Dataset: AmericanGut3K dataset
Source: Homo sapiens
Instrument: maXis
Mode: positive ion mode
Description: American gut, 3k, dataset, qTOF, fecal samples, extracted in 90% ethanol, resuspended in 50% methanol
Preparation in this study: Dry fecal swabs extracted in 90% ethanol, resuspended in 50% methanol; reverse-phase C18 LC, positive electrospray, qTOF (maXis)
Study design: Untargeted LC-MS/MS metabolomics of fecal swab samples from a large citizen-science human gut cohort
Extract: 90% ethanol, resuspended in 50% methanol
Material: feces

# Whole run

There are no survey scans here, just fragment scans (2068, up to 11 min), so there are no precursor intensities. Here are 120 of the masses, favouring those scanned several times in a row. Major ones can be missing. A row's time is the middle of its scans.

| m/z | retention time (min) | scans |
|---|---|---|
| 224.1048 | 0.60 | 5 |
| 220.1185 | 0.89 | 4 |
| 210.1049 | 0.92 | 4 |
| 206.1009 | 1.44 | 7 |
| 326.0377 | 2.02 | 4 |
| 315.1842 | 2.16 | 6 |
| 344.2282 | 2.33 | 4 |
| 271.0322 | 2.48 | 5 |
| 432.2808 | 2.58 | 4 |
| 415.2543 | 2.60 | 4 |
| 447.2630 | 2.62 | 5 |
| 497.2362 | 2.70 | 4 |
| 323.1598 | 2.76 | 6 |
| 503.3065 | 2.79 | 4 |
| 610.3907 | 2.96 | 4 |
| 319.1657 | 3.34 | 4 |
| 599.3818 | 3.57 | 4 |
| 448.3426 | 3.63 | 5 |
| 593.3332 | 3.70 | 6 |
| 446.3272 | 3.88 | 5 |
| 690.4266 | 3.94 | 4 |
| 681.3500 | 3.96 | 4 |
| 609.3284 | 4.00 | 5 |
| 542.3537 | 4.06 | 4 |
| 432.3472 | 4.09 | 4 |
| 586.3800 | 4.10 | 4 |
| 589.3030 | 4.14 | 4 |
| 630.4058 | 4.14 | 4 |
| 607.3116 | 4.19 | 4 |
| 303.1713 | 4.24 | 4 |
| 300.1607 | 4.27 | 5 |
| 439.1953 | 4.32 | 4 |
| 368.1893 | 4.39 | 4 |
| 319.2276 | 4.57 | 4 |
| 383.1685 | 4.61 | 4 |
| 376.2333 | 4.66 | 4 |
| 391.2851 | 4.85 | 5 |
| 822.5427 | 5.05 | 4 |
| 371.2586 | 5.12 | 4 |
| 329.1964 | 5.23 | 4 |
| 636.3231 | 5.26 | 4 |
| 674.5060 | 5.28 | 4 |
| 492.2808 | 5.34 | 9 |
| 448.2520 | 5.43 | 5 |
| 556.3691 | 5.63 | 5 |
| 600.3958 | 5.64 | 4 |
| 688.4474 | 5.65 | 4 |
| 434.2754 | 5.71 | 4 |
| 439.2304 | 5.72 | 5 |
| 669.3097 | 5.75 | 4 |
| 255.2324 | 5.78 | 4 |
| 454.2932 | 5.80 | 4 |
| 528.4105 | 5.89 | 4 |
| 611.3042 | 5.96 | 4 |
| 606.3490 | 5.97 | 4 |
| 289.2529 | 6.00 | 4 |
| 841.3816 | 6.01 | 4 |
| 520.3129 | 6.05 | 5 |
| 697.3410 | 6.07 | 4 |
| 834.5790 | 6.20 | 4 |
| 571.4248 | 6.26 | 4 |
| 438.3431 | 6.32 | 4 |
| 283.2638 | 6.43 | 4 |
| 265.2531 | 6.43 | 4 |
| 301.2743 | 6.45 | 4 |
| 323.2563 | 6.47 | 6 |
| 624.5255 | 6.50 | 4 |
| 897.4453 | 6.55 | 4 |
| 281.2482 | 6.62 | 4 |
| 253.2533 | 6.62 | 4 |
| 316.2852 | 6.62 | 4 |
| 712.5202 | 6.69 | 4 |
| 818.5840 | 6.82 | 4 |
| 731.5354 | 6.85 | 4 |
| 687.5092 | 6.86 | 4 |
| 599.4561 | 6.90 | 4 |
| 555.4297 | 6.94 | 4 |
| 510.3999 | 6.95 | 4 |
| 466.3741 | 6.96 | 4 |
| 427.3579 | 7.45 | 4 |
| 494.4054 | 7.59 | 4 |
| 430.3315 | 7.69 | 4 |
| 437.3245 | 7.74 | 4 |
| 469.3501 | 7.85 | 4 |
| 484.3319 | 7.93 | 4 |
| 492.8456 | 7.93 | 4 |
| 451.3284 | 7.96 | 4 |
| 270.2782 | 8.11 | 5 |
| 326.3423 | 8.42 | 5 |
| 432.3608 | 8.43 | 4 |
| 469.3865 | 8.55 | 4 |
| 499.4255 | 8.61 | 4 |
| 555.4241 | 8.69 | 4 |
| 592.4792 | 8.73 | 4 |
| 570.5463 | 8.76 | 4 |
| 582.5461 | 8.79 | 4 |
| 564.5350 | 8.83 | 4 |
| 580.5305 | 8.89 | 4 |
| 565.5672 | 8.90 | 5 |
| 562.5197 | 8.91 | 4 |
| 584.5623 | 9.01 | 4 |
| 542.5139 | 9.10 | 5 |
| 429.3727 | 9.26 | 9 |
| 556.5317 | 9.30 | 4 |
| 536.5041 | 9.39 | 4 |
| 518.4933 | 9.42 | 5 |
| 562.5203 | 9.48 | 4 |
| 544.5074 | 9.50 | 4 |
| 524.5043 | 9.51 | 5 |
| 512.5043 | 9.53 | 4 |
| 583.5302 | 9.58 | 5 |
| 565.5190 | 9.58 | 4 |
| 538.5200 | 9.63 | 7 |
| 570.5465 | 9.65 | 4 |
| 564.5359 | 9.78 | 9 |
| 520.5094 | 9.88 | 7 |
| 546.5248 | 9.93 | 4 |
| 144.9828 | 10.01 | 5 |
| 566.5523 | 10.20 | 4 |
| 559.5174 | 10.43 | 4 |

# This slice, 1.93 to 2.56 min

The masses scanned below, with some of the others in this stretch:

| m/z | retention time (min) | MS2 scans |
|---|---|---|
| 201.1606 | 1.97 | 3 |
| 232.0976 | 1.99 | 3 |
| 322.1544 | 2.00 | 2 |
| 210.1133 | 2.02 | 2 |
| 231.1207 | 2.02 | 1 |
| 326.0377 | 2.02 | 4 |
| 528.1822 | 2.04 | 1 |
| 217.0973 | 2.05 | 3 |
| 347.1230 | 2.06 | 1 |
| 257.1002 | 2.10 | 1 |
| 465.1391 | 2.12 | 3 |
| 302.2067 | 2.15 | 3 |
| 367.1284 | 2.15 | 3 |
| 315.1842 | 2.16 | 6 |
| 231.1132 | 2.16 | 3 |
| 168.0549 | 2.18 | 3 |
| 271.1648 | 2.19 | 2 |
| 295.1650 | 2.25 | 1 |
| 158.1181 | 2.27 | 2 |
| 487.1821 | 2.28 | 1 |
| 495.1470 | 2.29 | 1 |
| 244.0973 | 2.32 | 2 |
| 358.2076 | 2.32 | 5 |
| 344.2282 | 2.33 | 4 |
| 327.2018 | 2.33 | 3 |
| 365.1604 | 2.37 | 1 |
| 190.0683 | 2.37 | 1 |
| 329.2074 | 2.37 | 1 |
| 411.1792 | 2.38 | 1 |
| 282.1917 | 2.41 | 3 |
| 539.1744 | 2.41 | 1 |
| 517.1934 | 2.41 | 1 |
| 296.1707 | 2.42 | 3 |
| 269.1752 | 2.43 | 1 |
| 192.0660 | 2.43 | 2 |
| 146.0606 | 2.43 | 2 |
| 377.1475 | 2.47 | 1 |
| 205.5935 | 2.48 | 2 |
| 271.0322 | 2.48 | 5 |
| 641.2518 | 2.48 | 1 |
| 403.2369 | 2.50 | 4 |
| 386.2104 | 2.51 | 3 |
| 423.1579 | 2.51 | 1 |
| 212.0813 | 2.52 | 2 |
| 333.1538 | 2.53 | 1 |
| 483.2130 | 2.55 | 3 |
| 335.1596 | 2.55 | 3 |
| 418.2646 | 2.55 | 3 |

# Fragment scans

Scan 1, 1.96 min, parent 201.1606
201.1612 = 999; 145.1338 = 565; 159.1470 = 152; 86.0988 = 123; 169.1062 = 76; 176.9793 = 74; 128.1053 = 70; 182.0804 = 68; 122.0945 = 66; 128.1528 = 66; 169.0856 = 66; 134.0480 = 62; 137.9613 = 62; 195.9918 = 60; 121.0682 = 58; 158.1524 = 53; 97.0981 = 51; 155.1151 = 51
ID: Tentative composition C10H21N2O2+.

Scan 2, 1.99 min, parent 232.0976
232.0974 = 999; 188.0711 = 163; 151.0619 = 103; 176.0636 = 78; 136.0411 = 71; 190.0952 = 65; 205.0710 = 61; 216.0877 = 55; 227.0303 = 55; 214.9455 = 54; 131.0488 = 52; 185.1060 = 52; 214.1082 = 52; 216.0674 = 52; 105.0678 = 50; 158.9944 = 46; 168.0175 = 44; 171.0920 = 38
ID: Small ions: 171.0920 C11H11N2+. No confident formula. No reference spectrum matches.

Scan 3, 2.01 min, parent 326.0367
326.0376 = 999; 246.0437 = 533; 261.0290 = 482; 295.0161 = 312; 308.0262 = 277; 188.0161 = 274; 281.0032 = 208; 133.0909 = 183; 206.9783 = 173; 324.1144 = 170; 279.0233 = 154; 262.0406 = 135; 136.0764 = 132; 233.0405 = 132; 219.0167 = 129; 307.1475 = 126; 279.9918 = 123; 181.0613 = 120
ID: Tentative composition C11H12N5O3S2+. This scan alone may not settle the call.

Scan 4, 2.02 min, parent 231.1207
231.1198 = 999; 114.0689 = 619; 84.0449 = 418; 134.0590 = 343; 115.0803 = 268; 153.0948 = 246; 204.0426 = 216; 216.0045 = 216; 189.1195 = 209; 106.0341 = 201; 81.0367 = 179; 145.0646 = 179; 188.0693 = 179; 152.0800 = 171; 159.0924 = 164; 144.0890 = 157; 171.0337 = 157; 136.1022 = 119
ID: Small ions: 84.0449 C4H6NO+. Often a marker: 84.0449 (glutamate or glutamine fragment); isomers are possible. No confident formula. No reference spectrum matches.

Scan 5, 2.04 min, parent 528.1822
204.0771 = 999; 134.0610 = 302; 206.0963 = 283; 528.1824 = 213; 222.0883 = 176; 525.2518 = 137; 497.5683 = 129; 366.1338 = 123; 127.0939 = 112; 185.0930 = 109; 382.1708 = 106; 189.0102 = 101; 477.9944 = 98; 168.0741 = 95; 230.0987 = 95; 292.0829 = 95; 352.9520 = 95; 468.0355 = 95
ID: Losses from the precursor: C12H20O10 to 204.0771. No confident formula. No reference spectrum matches.

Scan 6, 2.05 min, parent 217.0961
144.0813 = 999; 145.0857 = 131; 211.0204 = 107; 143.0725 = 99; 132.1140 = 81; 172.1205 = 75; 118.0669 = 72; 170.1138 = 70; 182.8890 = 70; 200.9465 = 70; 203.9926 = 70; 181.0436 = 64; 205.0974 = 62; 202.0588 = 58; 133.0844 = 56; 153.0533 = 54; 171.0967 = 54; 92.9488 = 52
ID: Small ions: 144.0813 C10H10N+. No confident formula. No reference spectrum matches.

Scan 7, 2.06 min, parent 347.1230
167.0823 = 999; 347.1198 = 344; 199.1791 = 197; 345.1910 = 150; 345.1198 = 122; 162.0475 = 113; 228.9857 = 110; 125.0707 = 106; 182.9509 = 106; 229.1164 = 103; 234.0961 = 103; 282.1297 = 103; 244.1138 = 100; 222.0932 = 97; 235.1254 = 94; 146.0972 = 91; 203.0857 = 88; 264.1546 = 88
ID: Small ions: 167.0823 C8H11N2O2+, 146.0972 C10H12N+. No confident formula. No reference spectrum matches.

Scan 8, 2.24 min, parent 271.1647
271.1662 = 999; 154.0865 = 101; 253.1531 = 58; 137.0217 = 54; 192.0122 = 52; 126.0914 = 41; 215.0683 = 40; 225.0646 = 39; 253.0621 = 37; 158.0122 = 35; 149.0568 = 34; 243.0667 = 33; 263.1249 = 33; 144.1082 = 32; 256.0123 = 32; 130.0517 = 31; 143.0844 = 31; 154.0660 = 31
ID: Small ions: 154.0865 C8H12NO2+, 126.0914 C7H12NO+. No confident formula. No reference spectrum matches.

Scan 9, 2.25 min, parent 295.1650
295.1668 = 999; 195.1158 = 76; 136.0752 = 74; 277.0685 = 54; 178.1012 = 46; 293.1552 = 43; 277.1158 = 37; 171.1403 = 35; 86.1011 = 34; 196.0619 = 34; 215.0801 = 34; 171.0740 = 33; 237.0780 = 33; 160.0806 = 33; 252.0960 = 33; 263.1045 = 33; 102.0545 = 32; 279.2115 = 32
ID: Ion formula C15H23N2O4+; adduct and structure open. This scan alone may not settle the call.

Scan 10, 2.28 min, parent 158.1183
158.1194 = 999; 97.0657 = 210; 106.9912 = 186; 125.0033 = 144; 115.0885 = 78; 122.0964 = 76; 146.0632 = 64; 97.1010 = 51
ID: Losses from the precursor: 2 H2O to 122.0964. Small ions: 97.1010 C7H13+. No confident formula. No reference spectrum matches.

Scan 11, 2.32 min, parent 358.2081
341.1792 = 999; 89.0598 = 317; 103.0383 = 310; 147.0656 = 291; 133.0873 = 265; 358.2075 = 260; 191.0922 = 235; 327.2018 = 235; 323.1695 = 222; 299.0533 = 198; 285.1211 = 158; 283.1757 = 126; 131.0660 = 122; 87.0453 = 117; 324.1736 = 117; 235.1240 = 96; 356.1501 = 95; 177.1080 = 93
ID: Probably not a sample metabolite as such: magnesium adduct ion, MgC16H33N3O2Cl+. Estimated probability 0.54.

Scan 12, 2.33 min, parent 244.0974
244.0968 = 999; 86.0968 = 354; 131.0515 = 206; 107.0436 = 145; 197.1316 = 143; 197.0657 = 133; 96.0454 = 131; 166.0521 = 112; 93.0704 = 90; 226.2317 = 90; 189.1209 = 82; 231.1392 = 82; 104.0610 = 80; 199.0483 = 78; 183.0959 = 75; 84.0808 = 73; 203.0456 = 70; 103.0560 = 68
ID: Tentative composition C14H14NO3+. This scan alone may not settle the call.

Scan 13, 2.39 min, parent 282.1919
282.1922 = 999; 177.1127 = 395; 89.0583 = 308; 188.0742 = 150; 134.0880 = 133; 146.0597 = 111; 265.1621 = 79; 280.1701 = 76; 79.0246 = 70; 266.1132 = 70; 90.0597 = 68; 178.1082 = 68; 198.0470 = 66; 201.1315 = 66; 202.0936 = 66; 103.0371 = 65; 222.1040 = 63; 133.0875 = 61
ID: Tentative composition C12H28NO6+.

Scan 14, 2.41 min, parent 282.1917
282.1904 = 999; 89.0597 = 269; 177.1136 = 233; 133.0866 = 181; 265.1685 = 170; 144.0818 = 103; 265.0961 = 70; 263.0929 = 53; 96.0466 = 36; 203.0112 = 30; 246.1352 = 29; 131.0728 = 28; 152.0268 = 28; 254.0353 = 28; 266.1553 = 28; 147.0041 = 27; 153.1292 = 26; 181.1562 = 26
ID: Ion formula C12H28NO6+; adduct and structure open. This scan alone may not settle the call.

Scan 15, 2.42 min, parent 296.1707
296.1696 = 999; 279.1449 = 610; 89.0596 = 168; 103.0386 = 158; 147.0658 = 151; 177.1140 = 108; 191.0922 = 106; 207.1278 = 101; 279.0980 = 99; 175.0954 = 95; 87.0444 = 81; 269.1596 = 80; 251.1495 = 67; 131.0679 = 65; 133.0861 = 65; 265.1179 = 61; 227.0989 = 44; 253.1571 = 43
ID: Ion C12H26NO7+, likely [M+NH4]+ of C12H22O7; structure open. Estimated probability 0.84.
Assigned peaks: m/z 296.1696 C12H26NO7+ (precursor) | m/z 279.1449 C12H23O7+ (loss of NH3) | m/z 269.1596 C11H25O7+ (loss of HCN) | m/z 251.1495 C11H23O6+ (loss of CH3NO) | m/z 191.0922 C8H15O5+ (loss of C4H11NO2) | m/z 147.0658 C6H11O4+ (loss of C6H15NO3) | m/z 103.0386 C4H7O3+ (loss of C8H19NO4) | m/z 89.0596 C4H9O2+ | m/z 87.0444 C4H7O2+
Structure candidates for C12H22O7 [M+NH4]+, most likely first: 1,4,7,10,13,16-hexaoxacyclooctadecan-2-one, O=C1COCCOCCOCCOCCOCCO1: 53% | 2-(1,4,7,10,13-pentaoxacyclopentadec-2-yl)acetic acid, O=C(O)CC1COCCOCCOCCOCCO1: 6% | not listed: 41%

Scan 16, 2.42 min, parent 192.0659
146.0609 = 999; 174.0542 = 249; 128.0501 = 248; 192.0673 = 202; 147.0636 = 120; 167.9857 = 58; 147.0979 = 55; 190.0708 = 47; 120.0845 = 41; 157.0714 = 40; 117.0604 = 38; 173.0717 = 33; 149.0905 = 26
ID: Tentatively (2-oxo-2,3-dihydro-1H-indol-3-yl)acetic acid, O=C(O)CC1C(O)=Nc2ccccc21 (C10H9NO3, [M+H]+). This scan alone may not settle the call. Estimated probability 0.57.
Assigned peaks: m/z 192.0673 C10H10NO3+ (precursor) | m/z 146.0609 C9H8NO+ (loss of CH2O2) | m/z 128.0501 C9H6N+ (loss of CH2O2 + H2O)
Structure candidates for C10H9NO3 [M+H]+, most likely first: (2-oxo-2,3-dihydro-1H-indol-3-yl)acetic acid, O=C(O)CC1C(O)=Nc2ccccc21: 57% | 5-hydroxyindole-3-acetic acid, O=C(O)Cc1c[nH]c2ccc(O)cc12: 4% | not listed: 39%

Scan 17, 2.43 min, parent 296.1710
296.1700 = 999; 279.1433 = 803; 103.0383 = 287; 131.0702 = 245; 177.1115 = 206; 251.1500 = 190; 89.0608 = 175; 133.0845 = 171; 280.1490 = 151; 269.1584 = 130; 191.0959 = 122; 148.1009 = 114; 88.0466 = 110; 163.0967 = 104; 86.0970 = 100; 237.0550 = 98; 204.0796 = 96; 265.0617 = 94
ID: Tentative composition C12H26NO7+. Estimated probability 0.58.
Assigned peaks: m/z 296.1700 C12H26NO7+ (precursor) | m/z 279.1433 C12H23O7+ (loss of NH3) | m/z 251.1500 C11H23O6+ (loss of CH3NO) | m/z 177.1115 C8H17O4+ (loss of C4H9NO3) | m/z 163.0967 C7H15O4+ (loss of C5H11NO3) | m/z 131.0702 C6H11O3+ (loss of C6H15NO4) | m/z 103.0383 C4H7O3+ (loss of C8H19NO4) | m/z 89.0608 C4H9O2+ | m/z 86.0970 C5H12N+

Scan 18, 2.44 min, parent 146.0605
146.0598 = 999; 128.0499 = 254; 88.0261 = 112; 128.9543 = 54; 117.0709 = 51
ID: Tentative composition C9H8NO+. Estimated probability 0.54.
Assigned peaks: m/z 146.0598 C9H8NO+ (precursor) | m/z 128.0499 C9H6N+ (loss of H2O)

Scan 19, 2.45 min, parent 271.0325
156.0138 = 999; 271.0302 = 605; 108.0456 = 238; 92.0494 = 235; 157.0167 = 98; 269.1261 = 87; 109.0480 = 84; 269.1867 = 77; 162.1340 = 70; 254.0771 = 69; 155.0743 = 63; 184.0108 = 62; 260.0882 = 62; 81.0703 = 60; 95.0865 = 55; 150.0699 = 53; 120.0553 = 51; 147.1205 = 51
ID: Small ions: 120.0553 C6H6N3+, 92.0494 C6H6N+. No confident formula. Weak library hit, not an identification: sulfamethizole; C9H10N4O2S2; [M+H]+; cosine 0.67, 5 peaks.

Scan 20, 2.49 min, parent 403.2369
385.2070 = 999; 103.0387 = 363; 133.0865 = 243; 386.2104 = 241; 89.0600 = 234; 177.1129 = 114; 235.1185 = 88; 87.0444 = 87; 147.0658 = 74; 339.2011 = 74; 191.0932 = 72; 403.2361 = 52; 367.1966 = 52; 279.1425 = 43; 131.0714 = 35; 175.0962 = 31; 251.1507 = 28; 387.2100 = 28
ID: Probably not a sample metabolite as such: magnesium adduct ion, MgC14H36N4O6Na+. Estimated probability 0.73.

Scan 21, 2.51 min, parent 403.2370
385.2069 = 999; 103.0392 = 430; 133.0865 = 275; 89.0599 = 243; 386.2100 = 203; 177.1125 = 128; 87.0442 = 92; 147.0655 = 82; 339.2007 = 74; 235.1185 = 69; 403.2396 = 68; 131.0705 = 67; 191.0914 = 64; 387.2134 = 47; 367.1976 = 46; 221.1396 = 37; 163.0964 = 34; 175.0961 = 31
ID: Probably not a sample metabolite as such: magnesium adduct ion, MgC14H36N4O6Na+. Estimated probability 0.73.

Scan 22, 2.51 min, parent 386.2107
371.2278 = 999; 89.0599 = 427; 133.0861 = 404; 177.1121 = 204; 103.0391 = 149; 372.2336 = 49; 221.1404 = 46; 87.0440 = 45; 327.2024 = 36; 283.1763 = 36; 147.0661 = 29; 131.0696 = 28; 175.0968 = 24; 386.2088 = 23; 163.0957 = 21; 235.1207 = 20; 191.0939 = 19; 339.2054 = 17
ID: Probably not a sample metabolite as such: magnesium adduct ion, MgC13H34N2O9+. Estimated probability 0.74.

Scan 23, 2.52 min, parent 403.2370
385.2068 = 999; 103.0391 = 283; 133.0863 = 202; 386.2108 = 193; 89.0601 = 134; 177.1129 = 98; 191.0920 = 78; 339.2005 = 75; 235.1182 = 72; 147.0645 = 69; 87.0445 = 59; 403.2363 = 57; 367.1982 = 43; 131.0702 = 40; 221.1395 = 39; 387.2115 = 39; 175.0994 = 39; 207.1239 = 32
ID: Probably not a sample metabolite as such: magnesium adduct ion, MgC14H36N4O6Na+. Estimated probability 0.73.

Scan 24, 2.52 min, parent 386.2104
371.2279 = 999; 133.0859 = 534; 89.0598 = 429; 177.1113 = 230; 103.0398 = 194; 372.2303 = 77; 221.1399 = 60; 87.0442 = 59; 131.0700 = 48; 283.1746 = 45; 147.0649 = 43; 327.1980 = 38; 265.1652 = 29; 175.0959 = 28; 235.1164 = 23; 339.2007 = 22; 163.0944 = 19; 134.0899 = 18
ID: Probably not a sample metabolite as such: magnesium adduct ion, MgC13H34N2O9+. Estimated probability 0.74.

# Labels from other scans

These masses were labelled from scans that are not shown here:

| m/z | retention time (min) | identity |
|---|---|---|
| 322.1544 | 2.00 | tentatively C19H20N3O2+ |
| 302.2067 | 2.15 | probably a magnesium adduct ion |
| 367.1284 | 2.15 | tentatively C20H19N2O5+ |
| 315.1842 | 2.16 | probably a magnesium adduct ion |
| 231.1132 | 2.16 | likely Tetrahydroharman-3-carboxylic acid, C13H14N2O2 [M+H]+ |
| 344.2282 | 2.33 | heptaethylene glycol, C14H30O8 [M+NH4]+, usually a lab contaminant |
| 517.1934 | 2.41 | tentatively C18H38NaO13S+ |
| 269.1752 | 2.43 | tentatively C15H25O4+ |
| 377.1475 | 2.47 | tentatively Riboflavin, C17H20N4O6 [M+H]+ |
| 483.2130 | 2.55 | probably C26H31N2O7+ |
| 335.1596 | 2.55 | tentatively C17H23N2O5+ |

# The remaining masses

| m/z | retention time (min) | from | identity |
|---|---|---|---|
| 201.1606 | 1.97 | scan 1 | tentatively C10H21N2O2+ |
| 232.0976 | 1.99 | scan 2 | no label |
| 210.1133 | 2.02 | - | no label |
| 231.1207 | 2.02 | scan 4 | no label |
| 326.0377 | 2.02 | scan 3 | tentatively C11H12N5O3S2+ |
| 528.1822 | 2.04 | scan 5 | no label |
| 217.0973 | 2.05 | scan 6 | no label |
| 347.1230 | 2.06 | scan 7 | no label |
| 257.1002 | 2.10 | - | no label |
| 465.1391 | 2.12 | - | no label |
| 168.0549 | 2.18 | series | probably an ethoxylated polymer, in a series with steps of C2H4O |
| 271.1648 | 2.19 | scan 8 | no label |
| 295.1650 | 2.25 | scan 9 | probably C15H23N2O4+ |
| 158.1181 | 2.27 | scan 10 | no label |
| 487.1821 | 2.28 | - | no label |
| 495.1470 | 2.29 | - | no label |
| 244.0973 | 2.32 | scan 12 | tentatively C14H14NO3+ |
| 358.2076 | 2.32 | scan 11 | probably a magnesium adduct ion |
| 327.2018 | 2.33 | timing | probably [M+H]+ of the molecule that gives 344.2282 (heptaethylene glycol), usually a lab contaminant |
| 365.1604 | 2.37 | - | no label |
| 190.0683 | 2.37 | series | probably an ethoxylated polymer, in a series with steps of C2H4O |
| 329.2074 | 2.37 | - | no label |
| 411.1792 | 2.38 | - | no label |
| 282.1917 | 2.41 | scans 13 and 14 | tentatively C12H28NO6+ |
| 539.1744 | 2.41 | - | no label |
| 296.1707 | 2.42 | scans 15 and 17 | probably C12H22O7 [M+NH4]+ |
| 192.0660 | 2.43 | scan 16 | tentatively (2-oxo-2,3-dihydro-1H-indol-3-yl)acetic acid, C10H9NO3 [M+H]+ |
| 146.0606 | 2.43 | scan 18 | tentatively C9H8NO+ |
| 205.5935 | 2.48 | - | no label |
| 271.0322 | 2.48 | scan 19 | no label |
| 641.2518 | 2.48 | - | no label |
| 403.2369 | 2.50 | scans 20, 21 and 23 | probably a magnesium adduct ion |
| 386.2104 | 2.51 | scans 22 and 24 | probably a magnesium adduct ion |
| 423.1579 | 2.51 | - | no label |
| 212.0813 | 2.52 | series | probably an ethoxylated polymer, in a series with steps of C2H4O |
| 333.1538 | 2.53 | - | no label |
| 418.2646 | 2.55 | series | probably an ethoxylated polymer, in a series with steps of C2H4O |

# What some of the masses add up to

- At 2.33 min, 2 masses probably come from one molecule, heptaethylene glycol (C14H30O8), usually a lab contaminant: 344.2282 [M+NH4]+ and 327.2018 [M+H]+.